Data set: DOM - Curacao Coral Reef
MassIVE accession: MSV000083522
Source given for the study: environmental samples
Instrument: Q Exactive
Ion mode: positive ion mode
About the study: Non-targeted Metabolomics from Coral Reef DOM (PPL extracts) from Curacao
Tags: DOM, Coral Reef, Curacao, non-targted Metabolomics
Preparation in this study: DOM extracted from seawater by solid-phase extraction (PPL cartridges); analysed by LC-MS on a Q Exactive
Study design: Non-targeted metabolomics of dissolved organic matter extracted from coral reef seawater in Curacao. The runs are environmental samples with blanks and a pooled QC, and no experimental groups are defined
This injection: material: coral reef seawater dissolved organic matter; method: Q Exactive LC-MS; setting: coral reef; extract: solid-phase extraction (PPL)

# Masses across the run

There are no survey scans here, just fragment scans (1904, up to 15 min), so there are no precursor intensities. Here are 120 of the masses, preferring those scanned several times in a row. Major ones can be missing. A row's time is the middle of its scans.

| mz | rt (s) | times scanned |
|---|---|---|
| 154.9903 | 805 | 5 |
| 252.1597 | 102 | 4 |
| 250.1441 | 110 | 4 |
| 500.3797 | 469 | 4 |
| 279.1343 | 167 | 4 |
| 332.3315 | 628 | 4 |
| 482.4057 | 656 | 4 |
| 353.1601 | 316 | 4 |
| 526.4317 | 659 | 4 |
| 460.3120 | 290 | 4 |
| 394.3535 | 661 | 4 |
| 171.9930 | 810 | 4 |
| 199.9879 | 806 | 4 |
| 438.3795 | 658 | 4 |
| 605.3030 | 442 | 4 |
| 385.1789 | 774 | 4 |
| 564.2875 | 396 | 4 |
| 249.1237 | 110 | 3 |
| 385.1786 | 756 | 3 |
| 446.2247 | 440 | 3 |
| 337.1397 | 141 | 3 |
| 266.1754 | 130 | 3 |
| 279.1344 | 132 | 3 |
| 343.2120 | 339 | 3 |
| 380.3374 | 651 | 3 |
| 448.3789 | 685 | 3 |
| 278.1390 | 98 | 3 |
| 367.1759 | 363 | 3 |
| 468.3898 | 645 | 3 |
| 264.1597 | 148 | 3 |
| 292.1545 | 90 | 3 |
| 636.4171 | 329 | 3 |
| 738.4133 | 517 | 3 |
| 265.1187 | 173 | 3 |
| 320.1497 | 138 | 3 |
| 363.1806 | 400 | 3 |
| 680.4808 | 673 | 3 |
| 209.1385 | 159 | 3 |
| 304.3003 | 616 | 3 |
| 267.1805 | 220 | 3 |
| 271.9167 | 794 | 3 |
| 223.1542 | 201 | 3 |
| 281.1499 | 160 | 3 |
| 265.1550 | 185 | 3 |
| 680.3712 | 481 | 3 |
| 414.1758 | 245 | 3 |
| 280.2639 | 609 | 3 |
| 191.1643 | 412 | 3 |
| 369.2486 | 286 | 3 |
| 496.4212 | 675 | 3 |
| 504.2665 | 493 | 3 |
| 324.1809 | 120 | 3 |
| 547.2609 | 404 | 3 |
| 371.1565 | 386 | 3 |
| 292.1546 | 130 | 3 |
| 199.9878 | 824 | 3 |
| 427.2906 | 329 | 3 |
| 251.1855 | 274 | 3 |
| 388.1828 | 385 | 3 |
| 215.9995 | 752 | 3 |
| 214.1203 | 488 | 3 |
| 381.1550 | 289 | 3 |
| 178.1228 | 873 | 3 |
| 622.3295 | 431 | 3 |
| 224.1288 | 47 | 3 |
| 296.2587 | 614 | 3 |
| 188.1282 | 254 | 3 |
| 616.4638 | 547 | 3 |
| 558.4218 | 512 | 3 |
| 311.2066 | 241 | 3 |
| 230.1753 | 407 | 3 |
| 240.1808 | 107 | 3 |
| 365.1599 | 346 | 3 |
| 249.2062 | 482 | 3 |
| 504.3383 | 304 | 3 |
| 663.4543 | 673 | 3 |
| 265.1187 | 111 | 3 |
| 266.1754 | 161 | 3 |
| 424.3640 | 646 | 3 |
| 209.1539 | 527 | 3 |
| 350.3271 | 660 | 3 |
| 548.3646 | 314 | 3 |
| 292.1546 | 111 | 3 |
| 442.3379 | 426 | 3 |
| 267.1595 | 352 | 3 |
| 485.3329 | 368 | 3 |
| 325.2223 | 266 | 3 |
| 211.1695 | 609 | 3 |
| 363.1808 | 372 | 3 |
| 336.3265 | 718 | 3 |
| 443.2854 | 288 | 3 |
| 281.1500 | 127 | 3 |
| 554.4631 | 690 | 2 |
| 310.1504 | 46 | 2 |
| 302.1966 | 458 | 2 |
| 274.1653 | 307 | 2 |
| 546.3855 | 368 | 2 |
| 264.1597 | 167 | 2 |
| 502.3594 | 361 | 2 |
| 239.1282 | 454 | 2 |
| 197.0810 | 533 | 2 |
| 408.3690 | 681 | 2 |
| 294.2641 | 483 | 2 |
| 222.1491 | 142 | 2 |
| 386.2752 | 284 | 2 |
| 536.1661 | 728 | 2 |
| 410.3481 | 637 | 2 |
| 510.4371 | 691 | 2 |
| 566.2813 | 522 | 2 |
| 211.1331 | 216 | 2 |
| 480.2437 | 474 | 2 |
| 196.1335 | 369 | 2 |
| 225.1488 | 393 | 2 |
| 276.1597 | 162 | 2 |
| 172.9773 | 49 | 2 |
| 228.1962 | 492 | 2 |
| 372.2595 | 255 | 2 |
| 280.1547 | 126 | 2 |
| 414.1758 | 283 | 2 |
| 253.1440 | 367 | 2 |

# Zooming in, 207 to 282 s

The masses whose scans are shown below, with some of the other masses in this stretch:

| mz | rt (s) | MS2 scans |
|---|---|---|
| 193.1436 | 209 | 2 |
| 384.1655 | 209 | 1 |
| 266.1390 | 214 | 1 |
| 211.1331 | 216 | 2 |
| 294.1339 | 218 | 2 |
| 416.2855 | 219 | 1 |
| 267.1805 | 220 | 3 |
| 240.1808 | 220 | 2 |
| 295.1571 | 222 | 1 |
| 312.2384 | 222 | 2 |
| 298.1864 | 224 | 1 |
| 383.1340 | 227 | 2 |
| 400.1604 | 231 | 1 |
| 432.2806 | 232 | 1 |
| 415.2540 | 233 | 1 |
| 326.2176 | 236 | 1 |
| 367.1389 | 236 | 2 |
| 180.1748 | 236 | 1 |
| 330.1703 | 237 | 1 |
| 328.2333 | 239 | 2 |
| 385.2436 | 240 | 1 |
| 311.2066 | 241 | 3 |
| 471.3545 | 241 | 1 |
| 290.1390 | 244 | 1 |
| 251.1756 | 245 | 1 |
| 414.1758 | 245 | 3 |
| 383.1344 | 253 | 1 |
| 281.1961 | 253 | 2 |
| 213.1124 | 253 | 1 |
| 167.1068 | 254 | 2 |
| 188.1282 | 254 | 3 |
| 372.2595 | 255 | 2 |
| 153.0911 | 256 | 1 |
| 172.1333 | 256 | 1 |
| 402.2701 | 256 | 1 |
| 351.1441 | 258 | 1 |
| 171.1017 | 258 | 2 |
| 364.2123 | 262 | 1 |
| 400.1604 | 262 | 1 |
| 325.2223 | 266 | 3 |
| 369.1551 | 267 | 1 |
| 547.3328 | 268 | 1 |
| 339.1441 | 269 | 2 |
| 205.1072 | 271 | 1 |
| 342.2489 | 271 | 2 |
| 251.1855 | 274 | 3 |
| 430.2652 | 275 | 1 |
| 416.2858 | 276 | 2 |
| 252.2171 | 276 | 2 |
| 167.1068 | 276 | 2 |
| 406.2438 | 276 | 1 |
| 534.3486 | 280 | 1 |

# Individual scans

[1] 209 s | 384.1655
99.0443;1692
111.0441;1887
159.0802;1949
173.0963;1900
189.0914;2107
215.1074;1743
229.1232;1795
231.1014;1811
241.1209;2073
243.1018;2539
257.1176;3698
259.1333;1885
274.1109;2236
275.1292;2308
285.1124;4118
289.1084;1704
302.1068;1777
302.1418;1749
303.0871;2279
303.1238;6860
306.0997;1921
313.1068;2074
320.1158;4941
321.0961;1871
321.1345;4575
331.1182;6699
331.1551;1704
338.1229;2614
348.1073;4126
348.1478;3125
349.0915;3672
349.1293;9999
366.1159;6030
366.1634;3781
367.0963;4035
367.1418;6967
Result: Mass differences fit H2O + NH3 to 349.1293, C2H6O to 338.1229. Fragments with one fitting formula: 159.0802 C11H11O+, 111.0441 C6H7O2+, 99.0443 C5H7O2+.

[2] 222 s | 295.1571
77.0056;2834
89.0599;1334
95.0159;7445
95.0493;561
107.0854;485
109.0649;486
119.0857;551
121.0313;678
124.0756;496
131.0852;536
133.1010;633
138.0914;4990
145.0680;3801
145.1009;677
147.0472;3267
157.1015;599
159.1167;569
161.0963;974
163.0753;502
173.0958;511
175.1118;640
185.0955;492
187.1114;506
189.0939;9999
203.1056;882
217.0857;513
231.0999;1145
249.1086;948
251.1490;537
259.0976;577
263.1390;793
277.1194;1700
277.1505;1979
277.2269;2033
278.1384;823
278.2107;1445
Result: Fragments with one fitting formula: 173.0958 C12H13O+, 159.1167 C12H15+, 157.1015 C12H13+, 145.1009 C11H13+, 138.0914 C8H12NO+, 133.1010 C10H13+, 131.0852 C10H11+, 119.0857 C9H11+, 95.0493 C6H7O+, 89.0599 C4H9O2+.

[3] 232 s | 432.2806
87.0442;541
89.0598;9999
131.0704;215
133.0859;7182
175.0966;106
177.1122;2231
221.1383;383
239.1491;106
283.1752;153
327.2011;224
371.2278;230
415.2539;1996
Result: Likely Nonaethylene glycol, OCCOCCOCCOCCOCCOCCOCCOCCOCCO (C18H38O10, [M+NH4]+). Confidence 0.88. Likely class: Organooxygen compounds.
Structure candidates for C18H38O10 [M+NH4]+, most likely first: Nonaethylene glycol, OCCOCCOCCOCCOCCOCCOCCOCCOCCO 0.88; none of these 0.12
Annotated peaks: m/z 87.0442 C4H7O2+; m/z 89.0598 C4H9O2+ (piece *CCOCCO); m/z 133.0859 C6H13O3+ (piece *CCOCCOCCO); m/z 177.1122 C8H17O4+ (piece *CCOCCOCCOCCO); m/z 415.2539 C18H39O10+

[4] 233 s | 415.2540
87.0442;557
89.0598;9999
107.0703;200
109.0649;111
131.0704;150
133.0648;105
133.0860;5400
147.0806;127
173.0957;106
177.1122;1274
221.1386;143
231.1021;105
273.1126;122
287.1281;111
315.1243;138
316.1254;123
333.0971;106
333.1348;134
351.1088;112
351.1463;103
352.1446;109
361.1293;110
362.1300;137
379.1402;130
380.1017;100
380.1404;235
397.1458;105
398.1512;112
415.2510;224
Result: Comes out with scan 3, and the two masses fit one molecule, C18H38O10, as [M+NH4]+ there and [M+H]+ here. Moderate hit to Nonaethylene glycol, C(COCCOCCOCCOCCOCCOCCOCCO)OCCO; C18H38O10 as [M+H]+. The formula is firmer than the structure.
Annotated peaks: m/z 87.0442 C4H7O2+; m/z 89.0598 C4H9O2+; m/z 107.0703 C4H11O3+; m/z 131.0704 C6H11O3+; m/z 133.0860 C6H13O3+; m/z 177.1122 C8H17O4+; m/z 221.1386 C10H21O5+; m/z 415.2510 precursor

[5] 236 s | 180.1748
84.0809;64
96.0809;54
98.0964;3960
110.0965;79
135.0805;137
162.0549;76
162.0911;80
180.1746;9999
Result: The ion is C12H22N+. Confidence 0.99.
Annotated peaks: m/z 98.0964 C6H12N+; m/z 180.1746 precursor

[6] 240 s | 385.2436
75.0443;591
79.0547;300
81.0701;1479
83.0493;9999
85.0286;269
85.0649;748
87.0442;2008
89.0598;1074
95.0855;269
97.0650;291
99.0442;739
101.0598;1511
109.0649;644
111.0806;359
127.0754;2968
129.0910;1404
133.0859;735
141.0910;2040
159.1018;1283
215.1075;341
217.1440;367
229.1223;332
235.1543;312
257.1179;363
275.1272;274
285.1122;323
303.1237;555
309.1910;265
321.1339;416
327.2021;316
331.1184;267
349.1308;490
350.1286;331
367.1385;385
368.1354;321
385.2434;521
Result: Likely formula C17H36O9 ([M+H]+, ion C17H37O9+). Confidence 0.93.
Annotated peaks: m/z 75.0443 C3H7O2+; m/z 81.0701 C6H9+; m/z 83.0493 C5H7O+; m/z 85.0649 C5H9O+; m/z 87.0442 C4H7O2+; m/z 89.0598 C4H9O2+; m/z 99.0442 C5H7O2+; m/z 101.0598 C5H9O2+; m/z 109.0649 C7H9O+; m/z 127.0754 C7H11O2+; m/z 129.0910 C7H13O2+; m/z 133.0859 C6H13O3+; m/z 141.0910 C8H13O2+; m/z 159.1018 C8H15O3+; m/z 385.2434 precursor

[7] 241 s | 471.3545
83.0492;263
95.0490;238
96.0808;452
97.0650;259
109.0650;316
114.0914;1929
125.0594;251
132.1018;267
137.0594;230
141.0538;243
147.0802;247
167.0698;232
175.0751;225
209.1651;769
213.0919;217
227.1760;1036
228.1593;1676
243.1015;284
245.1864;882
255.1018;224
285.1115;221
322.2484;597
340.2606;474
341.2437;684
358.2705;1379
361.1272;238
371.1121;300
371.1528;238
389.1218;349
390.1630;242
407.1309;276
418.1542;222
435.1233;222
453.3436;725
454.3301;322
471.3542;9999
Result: Likely formula C24H46N4O5 ([M+H]+, ion C24H47N4O5+). Confidence 0.94.
Structure candidates for C24H46N4O5 [M+H]+, most likely first: NCCCCCC(=O)NCCCCCC(=O)NCCCCCC(=O)NCCCCCC(=O)O 0.53; none of these 0.47
Annotated peaks: m/z 83.0492 C5H7O+; m/z 95.0490 C6H7O+; m/z 96.0808 C6H10N+; m/z 97.0650 C6H9O+; m/z 109.0650 C7H9O+; m/z 114.0914 C6H12NO+; m/z 125.0594 C7H9O2+; m/z 132.1018 C6H14NO2+; m/z 137.0594 C8H9O2+; m/z 141.0538 C7H9O3+; m/z 147.0802 C10H11O+; m/z 167.0698 C9H11O3+; m/z 175.0751 C11H11O2+; m/z 209.1651 C12H21N2O+; m/z 213.0919 C14H13O2+; m/z 227.1760 C12H23N2O2+; m/z 228.1593 C12H22NO3+; m/z 243.1015 C15H15O3+; m/z 245.1864 C12H25N2O3+; m/z 255.1018 C16H15O3+; m/z 322.2484 C18H32N3O2+; m/z 341.2437 C18H33N2O4+; m/z 358.2705 C18H36N3O4+; m/z 453.3436 C24H45N4O4+; m/z 471.3542 precursor

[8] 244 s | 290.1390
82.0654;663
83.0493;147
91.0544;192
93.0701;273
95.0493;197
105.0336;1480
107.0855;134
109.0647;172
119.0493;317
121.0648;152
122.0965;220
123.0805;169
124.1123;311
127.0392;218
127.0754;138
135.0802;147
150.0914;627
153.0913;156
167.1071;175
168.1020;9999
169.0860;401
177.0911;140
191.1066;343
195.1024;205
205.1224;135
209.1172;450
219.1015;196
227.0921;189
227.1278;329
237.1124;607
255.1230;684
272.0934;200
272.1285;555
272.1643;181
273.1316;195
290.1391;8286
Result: Tentative: Benzoylecgonine (C16H19NO4, [M+H]+), CN1C2CCC1C(C(=O)O)C(OC(=O)c1ccccc1)C2, or a close isomer. Belongs to Benzenoids / Benzene and substituted derivatives.
Annotated peaks: m/z 82.0654 C5H8N+; m/z 91.0544 C7H7+; m/z 93.0701 C7H9+; m/z 105.0336 C7H5O+; m/z 119.0493 C8H7O+; m/z 122.0965 C8H12N+; m/z 124.1123 C8H14N+; m/z 150.0914 C9H12NO+; m/z 168.1020 C9H14NO2+; m/z 272.1285 C16H18NO3+; m/z 290.1391 precursor

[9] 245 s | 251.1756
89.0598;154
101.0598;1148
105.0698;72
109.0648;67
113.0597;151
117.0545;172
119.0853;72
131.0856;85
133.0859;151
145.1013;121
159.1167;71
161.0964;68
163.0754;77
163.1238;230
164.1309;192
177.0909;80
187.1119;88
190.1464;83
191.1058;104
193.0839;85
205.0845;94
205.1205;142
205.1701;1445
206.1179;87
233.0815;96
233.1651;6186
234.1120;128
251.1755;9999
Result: Likely formula C14H22N2O2 ([M+H]+, ion C14H23N2O2+). Confidence 0.96.
Annotated peaks: m/z 101.0598 C5H9O2+; m/z 205.1701 C13H21N2+; m/z 233.1651 C14H21N2O+; m/z 251.1755 precursor

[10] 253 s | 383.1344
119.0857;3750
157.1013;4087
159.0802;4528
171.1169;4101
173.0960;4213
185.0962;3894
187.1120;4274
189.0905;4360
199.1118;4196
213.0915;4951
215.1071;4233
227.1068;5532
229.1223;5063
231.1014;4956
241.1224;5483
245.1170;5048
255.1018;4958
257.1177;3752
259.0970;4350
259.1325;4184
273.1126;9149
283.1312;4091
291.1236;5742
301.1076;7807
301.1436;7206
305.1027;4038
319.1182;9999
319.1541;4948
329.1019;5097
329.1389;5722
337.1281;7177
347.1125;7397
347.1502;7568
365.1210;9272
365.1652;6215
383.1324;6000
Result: Likely formula C18H22O9 ([M+H]+, ion C18H23O9+). Confidence 0.94.
Annotated peaks: m/z 119.0857 C9H11+; m/z 157.1013 C12H13+; m/z 159.0802 C11H11O+; m/z 171.1169 C13H15+; m/z 173.0960 C12H13O+; m/z 185.0962 C13H13O+; m/z 187.1120 C13H15O+; m/z 189.0905 C12H13O2+; m/z 199.1118 C14H15O+; m/z 213.0915 C14H13O2+; m/z 215.1071 C14H15O2+; m/z 227.1068 C15H15O2+; m/z 229.1223 C15H17O2+; m/z 231.1014 C14H15O3+; m/z 241.1224 C16H17O2+; m/z 245.1170 C15H17O3+; m/z 255.1018 C16H15O3+; m/z 257.1177 C16H17O3+; m/z 259.0970 C15H15O4+; m/z 259.1325 C16H19O3+; m/z 273.1126 C16H17O4+; m/z 291.1236 C16H19O5+; m/z 301.1076 C17H17O5+; m/z 305.1027 C16H17O6+; m/z 319.1182 C17H19O6+; m/z 329.1019 C18H17O6+; m/z 337.1281 C17H21O7+; m/z 347.1125 C18H19O7+; m/z 383.1324 precursor

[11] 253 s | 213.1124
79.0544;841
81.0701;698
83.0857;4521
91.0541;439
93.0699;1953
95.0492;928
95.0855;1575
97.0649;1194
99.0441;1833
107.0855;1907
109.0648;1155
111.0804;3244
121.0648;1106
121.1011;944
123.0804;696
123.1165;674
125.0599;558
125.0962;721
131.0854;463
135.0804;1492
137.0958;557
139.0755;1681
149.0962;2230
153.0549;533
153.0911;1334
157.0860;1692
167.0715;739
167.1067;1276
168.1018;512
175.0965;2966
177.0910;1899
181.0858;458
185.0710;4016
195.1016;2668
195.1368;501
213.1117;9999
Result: Likely formula C11H16O4 ([M+H]+, ion C11H17O4+). Confidence 0.80.
Structure candidates for C11H16O4 [M+H]+, most likely first: 8-oxo-8-prop-2-ynoxyoctanoic acid, C#CCOC(=O)CCCCCCC(=O)O 0.18; none of these 0.82
Annotated peaks: m/z 79.0544 C6H7+; m/z 81.0701 C6H9+; m/z 83.0857 C6H11+; m/z 91.0541 C7H7+; m/z 93.0699 C7H9+; m/z 95.0492 C6H7O+; m/z 95.0855 C7H11+; m/z 97.0649 C6H9O+; m/z 99.0441 C5H7O2+; m/z 107.0855 C8H11+; m/z 109.0648 C7H9O+; m/z 111.0804 C7H11O+; m/z 121.0648 C8H9O+; m/z 121.1011 C9H13+; m/z 123.0804 C8H11O+; m/z 123.1165 C9H15+; m/z 125.0599 C7H9O2+; m/z 125.0962 C8H13O+; m/z 131.0854 C10H11+; m/z 135.0804 C9H11O+; m/z 137.0958 C9H13O+; m/z 139.0755 C8H11O2+; m/z 149.0962 C10H13O+; m/z 153.0549 C8H9O3+; m/z 153.0911 C9H13O2+; m/z 157.0860 C8H13O3+; m/z 167.1067 C10H15O2+; m/z 175.0965 C8H15O4+; m/z 177.0910 C11H13O2+; m/z 181.0858 C10H13O3+; m/z 195.1016 C11H15O3+; m/z 213.1117 precursor

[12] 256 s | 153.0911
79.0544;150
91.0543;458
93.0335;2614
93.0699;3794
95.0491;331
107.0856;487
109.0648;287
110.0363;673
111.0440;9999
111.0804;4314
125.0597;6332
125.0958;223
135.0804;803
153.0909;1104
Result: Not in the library, but it fragments like 2-Methyl-5-(prop-1-en-2-yl)cyclohex-3-enone (C=C(C)C1C=CC(C)C(=O)C1) offset by +1.9793 = +O -CH2. (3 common, 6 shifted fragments) So [M+H]+ of C9H12O2. Treat the relationship as a lead only.
Annotated peaks: m/z 91.0543 C7H7+; m/z 93.0335 C6H5O+; m/z 93.0699 C7H9+; m/z 95.0491 C6H7O+; m/z 107.0856 C8H11+; m/z 109.0648 C7H9O+; m/z 111.0440 C6H7O2+; m/z 111.0804 C7H11O+; m/z 125.0597 C7H9O2+; m/z 125.0958 C8H13O+; m/z 135.0804 C9H11O+; m/z 153.0909 precursor

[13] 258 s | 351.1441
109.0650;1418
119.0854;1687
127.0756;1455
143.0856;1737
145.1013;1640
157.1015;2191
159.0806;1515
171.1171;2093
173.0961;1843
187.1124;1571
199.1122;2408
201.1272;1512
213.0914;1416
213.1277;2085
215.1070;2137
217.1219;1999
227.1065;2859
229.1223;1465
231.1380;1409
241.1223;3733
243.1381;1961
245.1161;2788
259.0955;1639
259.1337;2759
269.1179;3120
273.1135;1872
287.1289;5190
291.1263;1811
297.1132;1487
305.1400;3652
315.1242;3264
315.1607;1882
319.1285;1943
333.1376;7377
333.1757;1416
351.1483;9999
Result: Mass differences fit 3 H2O to 297.1132, CH2O2 + H2O to 287.1289. Fragments with one fitting formula: 171.1171 C13H15+, 157.1015 C12H13+, 145.1013 C11H13+, 143.0856 C11H11+, 127.0756 C7H11O2+, 119.0854 C9H11+, 109.0650 C7H9O+.

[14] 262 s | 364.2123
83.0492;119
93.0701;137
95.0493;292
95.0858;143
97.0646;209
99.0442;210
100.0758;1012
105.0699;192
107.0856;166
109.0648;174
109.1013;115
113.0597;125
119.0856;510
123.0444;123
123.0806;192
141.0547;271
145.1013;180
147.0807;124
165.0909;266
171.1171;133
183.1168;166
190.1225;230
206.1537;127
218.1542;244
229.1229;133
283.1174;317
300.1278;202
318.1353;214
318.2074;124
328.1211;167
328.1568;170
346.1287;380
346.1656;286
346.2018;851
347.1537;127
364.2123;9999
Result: The ion is C20H30NO5+. Confidence 0.98.
Annotated peaks: m/z 83.0492 C5H7O+; m/z 93.0701 C7H9+; m/z 95.0493 C6H7O+; m/z 95.0858 C7H11+; m/z 97.0646 C6H9O+; m/z 99.0442 C5H7O2+; m/z 100.0758 C5H10NO+; m/z 105.0699 C8H9+; m/z 107.0856 C8H11+; m/z 109.0648 C7H9O+; m/z 109.1013 C8H13+; m/z 113.0597 C6H9O2+; m/z 119.0856 C9H11+; m/z 123.0444 C7H7O2+; m/z 123.0806 C8H11O+; m/z 141.0547 C7H9O3+; m/z 145.1013 C11H13+; m/z 147.0807 C10H11O+; m/z 165.0909 C10H13O2+; m/z 171.1171 C13H15+; m/z 183.1168 C14H15+; m/z 190.1225 C12H16NO+; m/z 206.1537 C13H20NO+; m/z 218.1542 C14H20NO+; m/z 229.1229 C15H17O2+; m/z 318.2074 C19H28NO3+; m/z 346.2018 C20H28NO4+; m/z 364.2123 precursor

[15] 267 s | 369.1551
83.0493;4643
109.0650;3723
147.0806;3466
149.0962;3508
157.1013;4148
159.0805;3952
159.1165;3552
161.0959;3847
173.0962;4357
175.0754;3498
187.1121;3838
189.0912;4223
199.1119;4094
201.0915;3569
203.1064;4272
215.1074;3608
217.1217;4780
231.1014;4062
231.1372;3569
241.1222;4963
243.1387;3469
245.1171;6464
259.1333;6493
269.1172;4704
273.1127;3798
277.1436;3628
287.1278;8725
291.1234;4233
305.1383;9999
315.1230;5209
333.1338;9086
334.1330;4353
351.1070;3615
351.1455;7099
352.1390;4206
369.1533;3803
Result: Likely formula C18H24O8 ([M+H]+, ion C18H25O8+). Confidence 0.94.
Annotated peaks: m/z 83.0493 C5H7O+; m/z 109.0650 C7H9O+; m/z 147.0806 C10H11O+; m/z 149.0962 C10H13O+; m/z 157.1013 C12H13+; m/z 159.0805 C11H11O+; m/z 159.1165 C12H15+; m/z 161.0959 C11H13O+; m/z 173.0962 C12H13O+; m/z 175.0754 C11H11O2+; m/z 187.1121 C13H15O+; m/z 189.0912 C12H13O2+; m/z 199.1119 C14H15O+; m/z 201.0915 C13H13O2+; m/z 203.1064 C13H15O2+; m/z 215.1074 C14H15O2+; m/z 217.1217 C14H17O2+; m/z 231.1014 C14H15O3+; m/z 231.1372 C15H19O2+; m/z 241.1222 C16H17O2+; m/z 243.1387 C16H19O2+; m/z 245.1171 C15H17O3+; m/z 259.1333 C16H19O3+; m/z 269.1172 C17H17O3+; m/z 273.1127 C16H17O4+; m/z 277.1436 C16H21O4+; m/z 287.1278 C17H19O4+; m/z 291.1234 C16H19O5+; m/z 305.1383 C17H21O5+; m/z 315.1230 C18H19O5+; m/z 333.1338 C18H21O6+; m/z 369.1533 precursor

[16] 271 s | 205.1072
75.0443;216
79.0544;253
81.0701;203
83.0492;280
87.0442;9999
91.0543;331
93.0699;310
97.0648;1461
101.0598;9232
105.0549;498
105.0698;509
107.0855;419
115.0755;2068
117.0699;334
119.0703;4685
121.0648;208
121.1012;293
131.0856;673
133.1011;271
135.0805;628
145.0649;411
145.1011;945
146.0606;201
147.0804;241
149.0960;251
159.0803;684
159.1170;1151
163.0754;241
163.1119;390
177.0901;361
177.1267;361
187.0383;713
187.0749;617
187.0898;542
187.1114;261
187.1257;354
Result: Likely formula C9H16O5 ([M+H]+, ion C9H17O5+). Confidence 0.94.
Annotated peaks: m/z 87.0442 C4H7O2+; m/z 97.0648 C6H9O+; m/z 101.0598 C5H9O2+; m/z 105.0549 C4H9O3+; m/z 105.0698 C8H9+; m/z 107.0855 C8H11+; m/z 115.0755 C6H11O2+; m/z 119.0703 C5H11O3+

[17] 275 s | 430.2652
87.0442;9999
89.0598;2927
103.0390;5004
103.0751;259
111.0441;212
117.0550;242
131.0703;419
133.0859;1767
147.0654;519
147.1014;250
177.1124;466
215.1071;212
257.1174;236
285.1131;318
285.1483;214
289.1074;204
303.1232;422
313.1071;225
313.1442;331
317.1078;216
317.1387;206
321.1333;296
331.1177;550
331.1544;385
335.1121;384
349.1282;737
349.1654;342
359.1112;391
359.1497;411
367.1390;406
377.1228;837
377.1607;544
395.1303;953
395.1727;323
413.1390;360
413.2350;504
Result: Likely formula C18H36O10 ([M+NH4]+, ion C18H40NO10+). Confidence 0.98.
Annotated peaks: m/z 87.0442 C4H7O2+; m/z 89.0598 C4H9O2+; m/z 103.0390 C4H7O3+; m/z 131.0703 C6H11O3+; m/z 133.0859 C6H13O3+; m/z 147.0654 C6H11O4+; m/z 177.1124 C8H17O4+

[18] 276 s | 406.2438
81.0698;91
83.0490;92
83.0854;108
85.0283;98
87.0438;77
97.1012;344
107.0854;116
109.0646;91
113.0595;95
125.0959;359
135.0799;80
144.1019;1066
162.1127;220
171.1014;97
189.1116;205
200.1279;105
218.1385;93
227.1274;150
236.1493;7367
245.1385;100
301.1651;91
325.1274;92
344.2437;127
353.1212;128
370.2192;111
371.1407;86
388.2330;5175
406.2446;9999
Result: Likely formula C19H35NO8 ([M+H]+, ion C19H36NO8+). Confidence 0.97.
Annotated peaks: m/z 97.1012 C7H13+; m/z 125.0959 C8H13O+; m/z 144.1019 C7H14NO2+; m/z 236.1493 C10H22NO5+; m/z 388.2330 C19H34NO7+; m/z 406.2446 precursor

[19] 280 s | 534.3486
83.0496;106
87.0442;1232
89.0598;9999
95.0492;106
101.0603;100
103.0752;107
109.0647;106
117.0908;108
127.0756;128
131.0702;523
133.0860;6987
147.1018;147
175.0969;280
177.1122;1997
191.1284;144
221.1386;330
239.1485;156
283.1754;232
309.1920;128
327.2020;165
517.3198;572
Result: Likely formula C23H48O12 ([M+NH4]+, ion C23H52NO12+). Confidence 0.99. Likely class: Organooxygen compounds.
Annotated peaks: m/z 87.0442 C4H7O2+; m/z 89.0598 C4H9O2+; m/z 131.0702 C6H11O3+; m/z 133.0860 C6H13O3+; m/z 177.1122 C8H17O4+

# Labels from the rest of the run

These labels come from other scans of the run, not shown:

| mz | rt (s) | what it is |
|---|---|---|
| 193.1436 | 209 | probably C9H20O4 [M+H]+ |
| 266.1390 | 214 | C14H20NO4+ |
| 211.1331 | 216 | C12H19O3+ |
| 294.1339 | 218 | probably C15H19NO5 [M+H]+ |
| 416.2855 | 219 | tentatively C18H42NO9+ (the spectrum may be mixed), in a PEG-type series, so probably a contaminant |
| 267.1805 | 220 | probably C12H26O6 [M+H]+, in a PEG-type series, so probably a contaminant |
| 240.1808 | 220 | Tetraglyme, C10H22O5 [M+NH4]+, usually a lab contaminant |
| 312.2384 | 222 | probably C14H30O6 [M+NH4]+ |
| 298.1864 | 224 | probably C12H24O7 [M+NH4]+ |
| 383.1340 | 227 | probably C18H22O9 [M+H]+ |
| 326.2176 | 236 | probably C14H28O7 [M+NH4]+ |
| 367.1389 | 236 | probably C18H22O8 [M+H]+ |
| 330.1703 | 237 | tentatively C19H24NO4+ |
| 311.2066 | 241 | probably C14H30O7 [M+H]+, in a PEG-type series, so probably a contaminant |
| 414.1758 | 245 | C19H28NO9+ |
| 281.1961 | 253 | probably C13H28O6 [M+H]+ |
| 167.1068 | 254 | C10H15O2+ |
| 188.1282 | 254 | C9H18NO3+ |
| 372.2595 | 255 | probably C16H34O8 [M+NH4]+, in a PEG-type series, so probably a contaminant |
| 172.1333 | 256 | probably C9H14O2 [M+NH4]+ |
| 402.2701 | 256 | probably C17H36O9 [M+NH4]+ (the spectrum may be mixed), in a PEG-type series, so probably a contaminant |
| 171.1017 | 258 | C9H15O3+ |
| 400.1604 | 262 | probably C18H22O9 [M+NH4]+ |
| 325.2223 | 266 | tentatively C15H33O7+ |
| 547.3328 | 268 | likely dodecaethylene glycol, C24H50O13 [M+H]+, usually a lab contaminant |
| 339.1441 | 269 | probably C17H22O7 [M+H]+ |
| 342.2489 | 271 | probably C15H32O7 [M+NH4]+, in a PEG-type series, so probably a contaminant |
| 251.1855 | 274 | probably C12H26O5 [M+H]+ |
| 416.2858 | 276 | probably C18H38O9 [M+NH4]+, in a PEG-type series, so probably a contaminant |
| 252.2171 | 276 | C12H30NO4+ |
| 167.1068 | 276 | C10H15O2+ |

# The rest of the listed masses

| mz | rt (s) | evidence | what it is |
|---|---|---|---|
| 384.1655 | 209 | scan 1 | unassigned |
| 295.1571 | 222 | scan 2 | unassigned |
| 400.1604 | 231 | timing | probably [M+NH4]+ of the molecule that gives 383.1340 (C18H22O9) |
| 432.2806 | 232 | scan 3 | likely Nonaethylene glycol, C18H38O10 [M+NH4]+, usually a lab contaminant |
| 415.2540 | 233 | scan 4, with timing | probably [M+H]+ of the molecule that gives 432.2806 (likely Nonaethylene glycol), usually a lab contaminant |
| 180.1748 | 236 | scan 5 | C12H22N+ |
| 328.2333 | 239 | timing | probably [M+NH4]+ of the molecule that gives 311.2066 (C14H30O7), in a PEG-type series, so probably a contaminant |
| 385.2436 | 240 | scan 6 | probably C17H36O9 [M+H]+, in a PEG-type series, so probably a contaminant |
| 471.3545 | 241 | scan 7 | probably C24H46N4O5 [M+H]+ |
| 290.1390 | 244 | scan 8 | tentatively Benzoylecgonine or an isomer, C16H19NO4 [M+H]+ |
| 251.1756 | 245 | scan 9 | probably C14H22N2O2 [M+H]+ |
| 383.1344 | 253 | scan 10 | probably C18H22O9 [M+H]+ |
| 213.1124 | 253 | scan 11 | probably C11H16O4 [M+H]+ |
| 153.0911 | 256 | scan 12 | probably C9H12O2 [M+H]+ |
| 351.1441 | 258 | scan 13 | unassigned |
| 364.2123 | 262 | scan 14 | C20H30NO5+ |
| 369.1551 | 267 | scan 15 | probably C18H24O8 [M+H]+ |
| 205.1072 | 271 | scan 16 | probably C9H16O5 [M+H]+ |
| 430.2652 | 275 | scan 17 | probably C18H36O10 [M+NH4]+ |
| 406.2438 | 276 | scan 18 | probably C19H35NO8 [M+H]+ |
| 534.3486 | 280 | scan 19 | probably C23H48O12 [M+NH4]+, in a PEG-type series, so probably a contaminant |

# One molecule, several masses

- At 227 s, 2 masses probably come from one molecule, C18H22O9: 383.1340 [M+H]+ and 400.1604 [M+NH4]+.
- At 232 s, 2 masses probably come from one molecule, likely Nonaethylene glycol (C18H38O10), usually a lab contaminant: 432.2806 [M+NH4]+ and 415.2540 [M+H]+.
- At 241 s, 2 masses probably come from one molecule, C14H30O7, in a PEG-type series, so probably a contaminant: 311.2066 [M+H]+ and 328.2333 [M+NH4]+.